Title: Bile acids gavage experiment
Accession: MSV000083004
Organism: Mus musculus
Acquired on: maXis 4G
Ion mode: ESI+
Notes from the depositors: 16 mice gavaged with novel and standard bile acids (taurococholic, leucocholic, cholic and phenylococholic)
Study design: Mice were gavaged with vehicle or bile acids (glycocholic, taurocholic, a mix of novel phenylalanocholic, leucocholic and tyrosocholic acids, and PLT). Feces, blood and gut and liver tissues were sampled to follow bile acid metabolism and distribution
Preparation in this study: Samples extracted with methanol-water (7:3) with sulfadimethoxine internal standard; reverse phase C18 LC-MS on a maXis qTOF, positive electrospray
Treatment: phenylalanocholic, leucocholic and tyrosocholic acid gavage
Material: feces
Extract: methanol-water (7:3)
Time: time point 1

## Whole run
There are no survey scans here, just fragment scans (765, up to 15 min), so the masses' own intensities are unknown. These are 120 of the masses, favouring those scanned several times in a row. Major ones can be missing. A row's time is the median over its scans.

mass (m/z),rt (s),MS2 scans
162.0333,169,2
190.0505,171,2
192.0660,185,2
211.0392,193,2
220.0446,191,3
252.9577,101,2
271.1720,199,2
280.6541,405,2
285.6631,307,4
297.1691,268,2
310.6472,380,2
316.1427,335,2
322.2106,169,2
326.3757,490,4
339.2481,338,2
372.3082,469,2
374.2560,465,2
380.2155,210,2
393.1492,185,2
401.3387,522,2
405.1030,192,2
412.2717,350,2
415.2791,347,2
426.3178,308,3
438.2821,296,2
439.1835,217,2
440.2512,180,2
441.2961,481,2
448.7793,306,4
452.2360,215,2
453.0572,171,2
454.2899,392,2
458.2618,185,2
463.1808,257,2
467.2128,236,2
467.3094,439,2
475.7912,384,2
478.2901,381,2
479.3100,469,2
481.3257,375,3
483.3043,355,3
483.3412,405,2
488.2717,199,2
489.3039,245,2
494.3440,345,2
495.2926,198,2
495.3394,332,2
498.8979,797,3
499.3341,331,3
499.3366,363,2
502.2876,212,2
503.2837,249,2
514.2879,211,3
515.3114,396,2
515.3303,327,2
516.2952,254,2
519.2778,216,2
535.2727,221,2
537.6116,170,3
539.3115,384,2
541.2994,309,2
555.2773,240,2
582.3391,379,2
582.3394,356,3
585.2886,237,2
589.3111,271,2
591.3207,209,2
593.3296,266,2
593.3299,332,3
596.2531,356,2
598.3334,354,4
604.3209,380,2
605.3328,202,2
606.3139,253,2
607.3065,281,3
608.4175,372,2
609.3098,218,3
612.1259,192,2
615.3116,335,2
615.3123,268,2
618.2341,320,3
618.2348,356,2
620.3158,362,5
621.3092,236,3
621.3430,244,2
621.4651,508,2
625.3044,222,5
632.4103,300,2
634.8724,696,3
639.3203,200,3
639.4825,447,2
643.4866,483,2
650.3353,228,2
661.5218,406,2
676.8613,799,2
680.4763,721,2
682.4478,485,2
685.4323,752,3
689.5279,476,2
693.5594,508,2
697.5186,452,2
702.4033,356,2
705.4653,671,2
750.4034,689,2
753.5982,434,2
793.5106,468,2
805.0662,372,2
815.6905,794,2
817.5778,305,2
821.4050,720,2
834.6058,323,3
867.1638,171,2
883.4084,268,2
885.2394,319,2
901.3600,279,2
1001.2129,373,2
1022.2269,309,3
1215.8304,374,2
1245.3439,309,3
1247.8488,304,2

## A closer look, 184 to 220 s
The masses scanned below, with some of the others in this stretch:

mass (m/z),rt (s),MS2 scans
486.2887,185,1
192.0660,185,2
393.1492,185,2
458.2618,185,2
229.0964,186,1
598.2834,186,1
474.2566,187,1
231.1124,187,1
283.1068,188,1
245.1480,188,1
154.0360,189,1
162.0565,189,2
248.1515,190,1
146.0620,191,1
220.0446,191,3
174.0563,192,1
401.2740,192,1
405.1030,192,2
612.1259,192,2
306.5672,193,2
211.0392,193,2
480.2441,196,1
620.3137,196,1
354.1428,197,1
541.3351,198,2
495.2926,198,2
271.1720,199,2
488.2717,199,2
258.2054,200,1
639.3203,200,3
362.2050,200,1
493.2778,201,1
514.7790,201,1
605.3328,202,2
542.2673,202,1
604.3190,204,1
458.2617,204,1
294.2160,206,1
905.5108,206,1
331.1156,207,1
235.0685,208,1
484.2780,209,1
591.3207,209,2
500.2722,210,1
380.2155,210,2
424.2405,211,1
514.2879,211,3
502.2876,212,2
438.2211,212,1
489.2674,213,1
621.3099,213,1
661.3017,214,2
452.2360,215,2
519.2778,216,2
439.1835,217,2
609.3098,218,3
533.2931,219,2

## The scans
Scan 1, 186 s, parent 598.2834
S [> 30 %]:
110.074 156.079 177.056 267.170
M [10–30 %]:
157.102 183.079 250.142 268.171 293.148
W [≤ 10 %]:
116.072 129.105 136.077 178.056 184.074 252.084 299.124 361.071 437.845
By mass alone: 157.102 C12H13+, 136.077 C8H10NO+, 116.072 C5H10NO2+. Formula: undetermined. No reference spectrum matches.

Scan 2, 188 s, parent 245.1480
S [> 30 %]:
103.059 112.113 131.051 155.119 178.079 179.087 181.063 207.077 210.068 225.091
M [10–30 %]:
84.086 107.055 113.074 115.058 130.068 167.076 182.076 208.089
Formula: undetermined. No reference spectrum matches.

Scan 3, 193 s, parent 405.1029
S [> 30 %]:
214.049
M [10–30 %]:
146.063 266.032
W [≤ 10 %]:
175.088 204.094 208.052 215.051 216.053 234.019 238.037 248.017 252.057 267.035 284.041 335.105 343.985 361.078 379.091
Ranked ion formulas (unconfirmed): C18H21N4O3S2+ 0.17. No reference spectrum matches.

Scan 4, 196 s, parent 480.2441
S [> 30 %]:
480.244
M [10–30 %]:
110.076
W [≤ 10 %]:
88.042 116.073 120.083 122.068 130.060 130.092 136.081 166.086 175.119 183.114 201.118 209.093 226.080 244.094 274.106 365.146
C25H35N3NaO5+; most likely C25H35N3O5 as [M+Na]+. No structure assigned. Confidence 0.88. Likely class: Phenols. Another ion of the same compound would help confirm this.
Fragment ions:
m/z 122.068 C4H9N3Na+
m/z 166.086 C9H12NO2+
m/z 226.080 C7H13N3NaO4+
m/z 365.146 C19H22N2NaO4+
m/z 480.244 C25H35N3NaO5+ precursor

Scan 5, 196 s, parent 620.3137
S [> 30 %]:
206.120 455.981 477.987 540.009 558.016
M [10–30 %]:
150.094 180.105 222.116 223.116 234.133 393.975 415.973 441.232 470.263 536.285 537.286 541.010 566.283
Ion formula probably C25H50NO16+. The call may need more than this one scan. Some main peaks are unassigned, so the spectrum may be mixed.

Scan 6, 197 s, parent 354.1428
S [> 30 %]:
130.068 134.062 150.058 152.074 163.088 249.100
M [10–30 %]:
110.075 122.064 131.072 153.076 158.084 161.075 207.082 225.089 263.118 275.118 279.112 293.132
Precursor loses C2H5NO2 to 279.112. Formula: undetermined. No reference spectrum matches.

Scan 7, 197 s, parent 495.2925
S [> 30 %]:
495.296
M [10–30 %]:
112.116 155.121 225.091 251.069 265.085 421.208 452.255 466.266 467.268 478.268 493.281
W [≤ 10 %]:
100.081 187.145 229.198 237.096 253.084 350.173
Ion formula probably C28H39N4O4+. A better scan would help confirm this.

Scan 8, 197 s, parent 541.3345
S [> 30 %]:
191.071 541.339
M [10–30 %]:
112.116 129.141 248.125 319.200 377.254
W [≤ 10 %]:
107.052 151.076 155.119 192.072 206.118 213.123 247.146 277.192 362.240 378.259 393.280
C30H45N4O5+; most likely C30H44N4O5 as [M+H]+. No structure assigned. Confidence 0.86.
Fragment ions:
m/z 151.076 C9H11O2+
m/z 155.119 C8H15N2O+
m/z 191.071 C11H11O3+
m/z 206.118 C12H16NO2+
m/z 213.123 C10H17N2O3+
m/z 247.146 C14H19N2O2+
m/z 248.125 C9H18N3O5+
m/z 277.192 C16H25N2O2+
m/z 377.254 C20H33N4O3+
m/z 393.280 C27H37O2+
m/z 541.339 C30H45N4O5+ precursor

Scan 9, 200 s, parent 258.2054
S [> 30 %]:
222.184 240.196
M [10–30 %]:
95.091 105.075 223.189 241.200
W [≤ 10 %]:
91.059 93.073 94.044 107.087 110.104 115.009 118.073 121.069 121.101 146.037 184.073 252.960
C14H28NO3+; most likely C14H27NO3 as [M+H]+. No structure assigned. Confidence 0.87.
Fragment ions:
m/z 121.101 C9H13+
m/z 222.184 C14H24NO+ (2 H2O lost)
m/z 240.196 C14H26NO2+ (H2O lost)
Candidates for C14H27NO3 [M+H]+, with the chance of each:
CC1NC(CCCCCCCC(=O)O)CCC1O 0.12
something else 0.88

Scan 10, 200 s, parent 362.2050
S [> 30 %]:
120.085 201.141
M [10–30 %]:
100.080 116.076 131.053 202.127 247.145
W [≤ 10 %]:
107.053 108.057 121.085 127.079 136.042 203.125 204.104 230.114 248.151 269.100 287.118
Ion formula probably C19H28N3O4+. Some main peaks are unassigned, so the spectrum may be mixed.

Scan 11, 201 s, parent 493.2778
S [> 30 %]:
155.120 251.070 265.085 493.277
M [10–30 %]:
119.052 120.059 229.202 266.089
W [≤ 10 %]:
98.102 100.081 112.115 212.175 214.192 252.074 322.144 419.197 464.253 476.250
C28H37N4O4+; most likely C28H36N4O4 as [M+H]+. No structure assigned. Confidence 0.92.
Fragment ions:
m/z 212.175 C11H22N3O+
m/z 214.192 C11H24N3O+
m/z 229.202 C11H25N4O+
m/z 251.070 C16H11O3+
m/z 322.144 C20H20NO3+
m/z 419.197 C25H27N2O4+ (C3H10N2 lost)
m/z 464.253 C27H34N3O4+ (CH3N lost)
m/z 493.277 C28H37N4O4+ precursor
Candidates for C28H36N4O4 [M+H]+, with the chance of each:
O=C1C2c3cc(ccc3OC2c2ccc(O)cc2)C2CC(O)=NCCCN1CCCCNCCCN2 0.27
O=C1CC2NCCCNCCCCN(CCCN1)C(=O)C=Cc1ccc(O)c(c1)Oc1ccc2cc1 0.15
O=C1CC2NCCCNCCCCN(CCCN1)C(=O)C1c3c(cccc32)OC1c1ccc(O)cc1 0.14
something else 0.44

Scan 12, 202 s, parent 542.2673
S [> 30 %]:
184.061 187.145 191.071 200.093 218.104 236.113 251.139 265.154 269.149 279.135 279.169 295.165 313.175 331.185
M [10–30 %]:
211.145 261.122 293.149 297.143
C25H40N3O10+; most likely C25H39N3O10 as [M+H]+. No structure assigned. Confidence 0.78.
Fragment ions:
m/z 184.061 C8H10NO4+
m/z 187.145 C9H19N2O2+
m/z 191.071 C11H11O3+
m/z 200.093 C9H14NO4+
m/z 211.145 C11H19N2O2+
m/z 218.104 C9H16NO5+
m/z 236.113 C9H18NO6+
m/z 251.139 C13H19N2O3+
m/z 261.122 C14H17N2O3+
m/z 265.154 C14H21N2O3+
m/z 269.149 C13H21N2O4+
m/z 279.135 C14H19N2O4+
m/z 279.169 C15H23N2O3+
m/z 293.149 C15H21N2O4+
m/z 295.165 C15H23N2O4+
m/z 297.143 C14H21N2O5+
m/z 313.175 C15H25N2O5+
m/z 331.185 C15H27N2O6+
Candidates for C25H39N3O10 [M+H]+, with the chance of each:
CC(C)CC(NC(=O)C(NCC(=O)C(O)C(O)C(O)CO)C(C)O)C(=O)NC(Cc1ccccc1)C(=O)O (in silico) 0.11
CCC(C)C(NC(=O)C(NCC(=O)C(O)C(O)C(O)CO)C(C)O)C(=O)NC(Cc1ccccc1)C(=O)O (in silico) 0.07
something else 0.82

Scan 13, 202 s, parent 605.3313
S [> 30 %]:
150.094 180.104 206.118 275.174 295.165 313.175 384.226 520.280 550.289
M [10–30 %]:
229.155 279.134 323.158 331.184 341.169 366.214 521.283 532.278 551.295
C27H49N4O11+; most likely C27H48N4O11 as [M+H]+. No structure assigned. A better scan would help confirm this. Confidence 0.74.
Fragment ions:
m/z 206.118 C12H16NO2+
m/z 229.155 C11H21N2O3+
m/z 275.174 C16H23N2O2+
m/z 279.134 C14H19N2O4+
m/z 295.165 C15H23N2O4+
m/z 331.184 C10H27N4O8+
m/z 366.214 C16H32NO8+
m/z 532.278 C25H42NO11+ (C2H7N3 lost)
m/z 550.289 C23H42N4O11+•

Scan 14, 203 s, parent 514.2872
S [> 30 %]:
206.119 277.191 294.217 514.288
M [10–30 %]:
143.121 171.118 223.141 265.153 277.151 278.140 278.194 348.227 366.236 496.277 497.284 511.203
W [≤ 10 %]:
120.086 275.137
By mass alone: 171.118 C13H15+. Formula: undetermined. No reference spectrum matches.

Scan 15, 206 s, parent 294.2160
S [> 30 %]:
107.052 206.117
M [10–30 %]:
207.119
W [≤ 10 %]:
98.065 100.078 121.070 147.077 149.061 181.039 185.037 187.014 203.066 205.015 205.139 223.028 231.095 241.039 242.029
Ion formula probably C16H28N3O2+. Some main peaks are unassigned, so the spectrum may be mixed.

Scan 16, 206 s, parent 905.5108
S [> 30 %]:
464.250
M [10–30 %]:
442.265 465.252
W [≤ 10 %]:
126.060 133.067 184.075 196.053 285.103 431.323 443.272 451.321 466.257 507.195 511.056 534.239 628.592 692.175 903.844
Ion formula probably C50H70N6NaO8+. Another ion of the same compound would help confirm this. Confidence 0.68.

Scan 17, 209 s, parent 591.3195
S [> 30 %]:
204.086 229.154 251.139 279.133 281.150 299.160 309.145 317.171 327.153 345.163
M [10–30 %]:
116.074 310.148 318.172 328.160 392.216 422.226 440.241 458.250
C26H47N4O11+; most likely C26H46N4O11 as [M+H]+. No structure assigned. Confidence 0.74.
Fragment ions:
m/z 204.086 C8H14NO5+
m/z 229.154 C11H21N2O3+
m/z 251.139 C13H19N2O3+
m/z 279.133 C14H19N2O4+
m/z 281.150 C14H21N2O4+
m/z 299.160 C14H23N2O5+
m/z 309.145 C15H21N2O5+
m/z 317.171 C14H25N2O6+
m/z 345.163 C10H25N4O9+
m/z 440.241 C21H34N3O7+
m/z 458.250 C21H36N3O8+

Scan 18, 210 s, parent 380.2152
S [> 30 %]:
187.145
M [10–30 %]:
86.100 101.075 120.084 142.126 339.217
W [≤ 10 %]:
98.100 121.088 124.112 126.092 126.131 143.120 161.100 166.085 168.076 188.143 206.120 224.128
[M+H]+ of C19H29N3O5; a weak lead is Thr-Ile-Phe, CCC(C)C(NC(=O)C(N)C(C)O)C(=O)NC(Cc1ccccc1)C(=O)O or something close to it. Confidence 0.52. Likely class: Polypeptides.
Fragment ions:
m/z 124.112 C8H14N+
m/z 126.092 C7H12NO+
m/z 187.145 C9H19N2O2+
m/z 188.143 C13H18N+
m/z 339.217 C17H29N3O4+•
Candidates for C19H29N3O5 [M+H]+, with the chance of each:
Thr-Ile-Phe, CCC(C)C(NC(=O)C(N)C(C)O)C(=O)NC(Cc1ccccc1)C(=O)O 0.08
Ile-Thr-Phe, CCC(C)C(N)C(=O)NC(C(=O)NC(Cc1ccccc1)C(=O)O)C(C)O 0.05
Leu-Thr-Phe, CC(C)CC(N)C(=O)NC(C(=O)NC(Cc1ccccc1)C(=O)O)C(C)O 0.04
Thr-Leu-Phe, CC(C)CC(NC(=O)C(N)C(C)O)C(=O)NC(Cc1ccccc1)C(=O)O 0.04
something else 0.79

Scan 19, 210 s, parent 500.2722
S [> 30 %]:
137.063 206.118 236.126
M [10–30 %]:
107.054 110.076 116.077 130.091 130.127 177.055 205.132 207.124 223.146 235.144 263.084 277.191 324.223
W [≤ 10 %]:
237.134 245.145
C27H38N3O6+; most likely C27H37N3O6 as [M+H]+. No structure assigned. Confidence 0.90.
Fragment ions:
m/z 177.055 C10H9O3+
m/z 206.118 C12H16NO2+
m/z 207.124 C9H19O5+
m/z 223.146 C12H19N2O2+
m/z 235.144 C13H19N2O2+
m/z 237.134 C10H21O6+
m/z 263.084 C21H11+
m/z 277.191 C16H25N2O2+
Candidates for C27H37N3O6 [M+H]+, with the chance of each:
COc1cc(C=CC(=O)NCCCCNCCCNC(=O)CCc2ccc(O)c(OC)c2)ccc1O (in silico) 0.10
something else 0.90

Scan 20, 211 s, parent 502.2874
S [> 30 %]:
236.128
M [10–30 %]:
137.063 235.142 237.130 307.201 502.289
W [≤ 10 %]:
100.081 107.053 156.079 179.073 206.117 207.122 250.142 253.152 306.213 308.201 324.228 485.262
Ion formula probably C27H40N3O6+. Confidence 0.60.
Fragment ions:
m/z 206.117 C12H16NO2+
m/z 236.128 C13H18NO3+
m/z 307.201 C17H27N2O3+
m/z 324.228 C17H30N3O3+
m/z 485.262 C27H37N2O6+ (NH3 lost)
m/z 502.289 C27H40N3O6+ precursor
Candidates for C27H39N3O6 [M+H]+, with the chance of each:
COc1cc(CCC(=O)NCCCN(CCCCN)C(=O)CCc2ccc(O)c(OC)c2)ccc1O (in silico) 0.09
COc1cc(CCC(=O)NCCCCNCCCNC(=O)CCc2ccc(O)c(OC)c2)ccc1O (in silico) 0.04
something else 0.87

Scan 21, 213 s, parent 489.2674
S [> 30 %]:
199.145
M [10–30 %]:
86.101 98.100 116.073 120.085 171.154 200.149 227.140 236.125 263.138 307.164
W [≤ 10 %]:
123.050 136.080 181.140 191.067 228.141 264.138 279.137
Ion formula probably C25H37N4O6+. Confidence 0.54.
Fragment ions:
m/z 191.067 C6H11N2O5+
m/z 199.145 C10H19N2O2+
m/z 227.140 C11H19N2O3+
m/z 236.125 C8H18N3O5+
m/z 263.138 C14H19N2O3+
m/z 264.138 C18H18NO+
m/z 307.164 C16H23N2O4+

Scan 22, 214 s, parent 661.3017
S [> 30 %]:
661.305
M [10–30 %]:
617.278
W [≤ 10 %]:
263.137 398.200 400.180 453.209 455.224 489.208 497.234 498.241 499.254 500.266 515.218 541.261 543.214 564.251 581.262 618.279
Ion formula probably C30H46N4NaO11+. Confidence 0.68.
Fragment ions:
m/z 398.200 C16H32NO10+
m/z 400.180 C15H30NO11+
m/z 499.254 C24H36N4NaO6+
m/z 564.251 C25H39N3NaO10+ (C5H7NO lost)
m/z 661.305 C30H46N4NaO11+ precursor

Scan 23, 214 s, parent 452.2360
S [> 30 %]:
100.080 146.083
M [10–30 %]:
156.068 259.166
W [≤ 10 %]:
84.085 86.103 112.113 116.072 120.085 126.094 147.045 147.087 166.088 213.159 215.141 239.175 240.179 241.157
C22H34N3O7+; most likely C22H33N3O7 as [M+H]+. No structure assigned. Confidence 0.85. Likely class: Carboxylic acids and derivatives.
Fragment ions:
m/z 146.083 C9H10N2+•
m/z 147.045 C9H7O2+
m/z 156.068 C10H8N2+•
m/z 213.159 C11H21N2O2+
m/z 239.175 C13H23N2O2+
m/z 241.157 C12H21N2O3+
m/z 259.166 C12H23N2O4+

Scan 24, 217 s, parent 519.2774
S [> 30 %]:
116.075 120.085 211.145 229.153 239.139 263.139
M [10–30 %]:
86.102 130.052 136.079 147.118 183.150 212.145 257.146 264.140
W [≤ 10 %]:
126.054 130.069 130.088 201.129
C26H39N4O7+; most likely C26H38N4O7 as [M+H]+. No structure assigned. Confidence 0.85. Likely class: Carboxylic acids and derivatives.
Fragment ions:
m/z 130.052 C8H6N2+•
m/z 147.118 C11H15+
m/z 183.150 C10H19N2O+
m/z 211.145 C11H19N2O2+
m/z 212.145 C15H18N+
m/z 229.153 C11H21N2O3+
m/z 239.139 C12H19N2O3+
m/z 257.146 C7H21N4O6+
m/z 263.139 C14H19N2O3+

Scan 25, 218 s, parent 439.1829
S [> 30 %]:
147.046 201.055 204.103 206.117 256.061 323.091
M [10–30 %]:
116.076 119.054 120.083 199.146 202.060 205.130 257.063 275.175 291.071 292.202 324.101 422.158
C24H27N2O6+; most likely C24H26N2O6 as [M+H]+. No structure assigned. A better scan would help confirm this. Confidence 0.70.
Fragment ions:
m/z 199.146 C10H19N2O2+
m/z 201.055 C12H9O3+
m/z 204.103 C12H14NO2+
m/z 206.117 C12H16NO2+
m/z 256.061 C14H10NO4+
m/z 275.175 C16H23N2O2+
m/z 323.091 C19H15O5+
m/z 324.101 C22H14NO2+
m/z 422.158 C24H24NO6+ (NH3 lost)

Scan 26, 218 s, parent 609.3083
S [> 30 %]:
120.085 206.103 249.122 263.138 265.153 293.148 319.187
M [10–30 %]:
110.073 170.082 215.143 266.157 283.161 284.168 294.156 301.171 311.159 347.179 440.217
C29H45N4O10+; most likely C29H44N4O10 as [M+H]+. No structure assigned. Confidence 0.88.
Fragment ions:
m/z 170.082 C8H12NO3+
m/z 206.103 C8H16NO5+
m/z 215.143 C15H19O+
m/z 265.153 C14H21N2O3+
m/z 283.161 C9H23N4O6+
m/z 294.156 C12H24NO7+
m/z 319.187 C14H27N2O6+
m/z 347.179 C10H27N4O9+
m/z 440.217 C21H32N2O8+•

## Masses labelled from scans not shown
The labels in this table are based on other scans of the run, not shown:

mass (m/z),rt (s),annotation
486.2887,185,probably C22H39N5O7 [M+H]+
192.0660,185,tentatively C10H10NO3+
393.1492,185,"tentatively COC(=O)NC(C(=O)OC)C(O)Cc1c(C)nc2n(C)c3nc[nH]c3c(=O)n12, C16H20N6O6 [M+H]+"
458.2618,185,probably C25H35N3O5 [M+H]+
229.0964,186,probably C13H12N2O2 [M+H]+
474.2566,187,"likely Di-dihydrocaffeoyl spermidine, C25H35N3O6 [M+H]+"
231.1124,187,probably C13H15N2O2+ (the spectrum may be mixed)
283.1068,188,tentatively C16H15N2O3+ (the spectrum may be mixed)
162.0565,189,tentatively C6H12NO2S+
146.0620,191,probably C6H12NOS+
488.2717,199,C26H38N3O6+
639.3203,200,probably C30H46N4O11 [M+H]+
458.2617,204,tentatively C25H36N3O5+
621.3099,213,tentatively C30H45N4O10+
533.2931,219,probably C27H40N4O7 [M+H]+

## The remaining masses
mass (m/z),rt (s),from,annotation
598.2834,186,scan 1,unknown
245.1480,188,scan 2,unknown
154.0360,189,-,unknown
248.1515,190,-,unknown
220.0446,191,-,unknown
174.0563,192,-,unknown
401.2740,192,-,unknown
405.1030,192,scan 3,unknown
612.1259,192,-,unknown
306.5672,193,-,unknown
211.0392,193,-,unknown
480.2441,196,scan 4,probably C25H35N3O5 [M+Na]+
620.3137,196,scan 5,tentatively C25H50NO16+ (the spectrum may be mixed)
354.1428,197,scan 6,unknown
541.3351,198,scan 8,probably C30H44N4O5 [M+H]+
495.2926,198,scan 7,tentatively C28H39N4O4+
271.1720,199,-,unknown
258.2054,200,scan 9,probably C14H27NO3 [M+H]+
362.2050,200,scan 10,tentatively C19H28N3O4+ (the spectrum may be mixed)
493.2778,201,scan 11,probably C28H36N4O4 [M+H]+
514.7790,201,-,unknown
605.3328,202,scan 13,probably C27H48N4O11 [M+H]+
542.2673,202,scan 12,probably C25H39N3O10 [M+H]+
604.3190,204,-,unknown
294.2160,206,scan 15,tentatively C16H28N3O2+ (the spectrum may be mixed)
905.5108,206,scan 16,tentatively C50H70N6NaO8+
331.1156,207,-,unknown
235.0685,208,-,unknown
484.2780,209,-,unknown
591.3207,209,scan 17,probably C26H46N4O11 [M+H]+
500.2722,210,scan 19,probably C27H37N3O6 [M+H]+
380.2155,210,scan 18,"tentatively Thr-Ile-Phe or an isomer, C19H29N3O5 [M+H]+"
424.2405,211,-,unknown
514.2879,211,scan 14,unknown
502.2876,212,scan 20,tentatively C27H40N3O6+
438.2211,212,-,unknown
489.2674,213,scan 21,tentatively C25H37N4O6+
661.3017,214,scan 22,tentatively C30H46N4NaO11+
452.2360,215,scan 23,probably C22H33N3O7 [M+H]+
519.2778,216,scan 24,probably C26H38N4O7 [M+H]+
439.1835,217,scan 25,probably C24H26N2O6 [M+H]+
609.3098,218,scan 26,probably C29H44N4O10 [M+H]+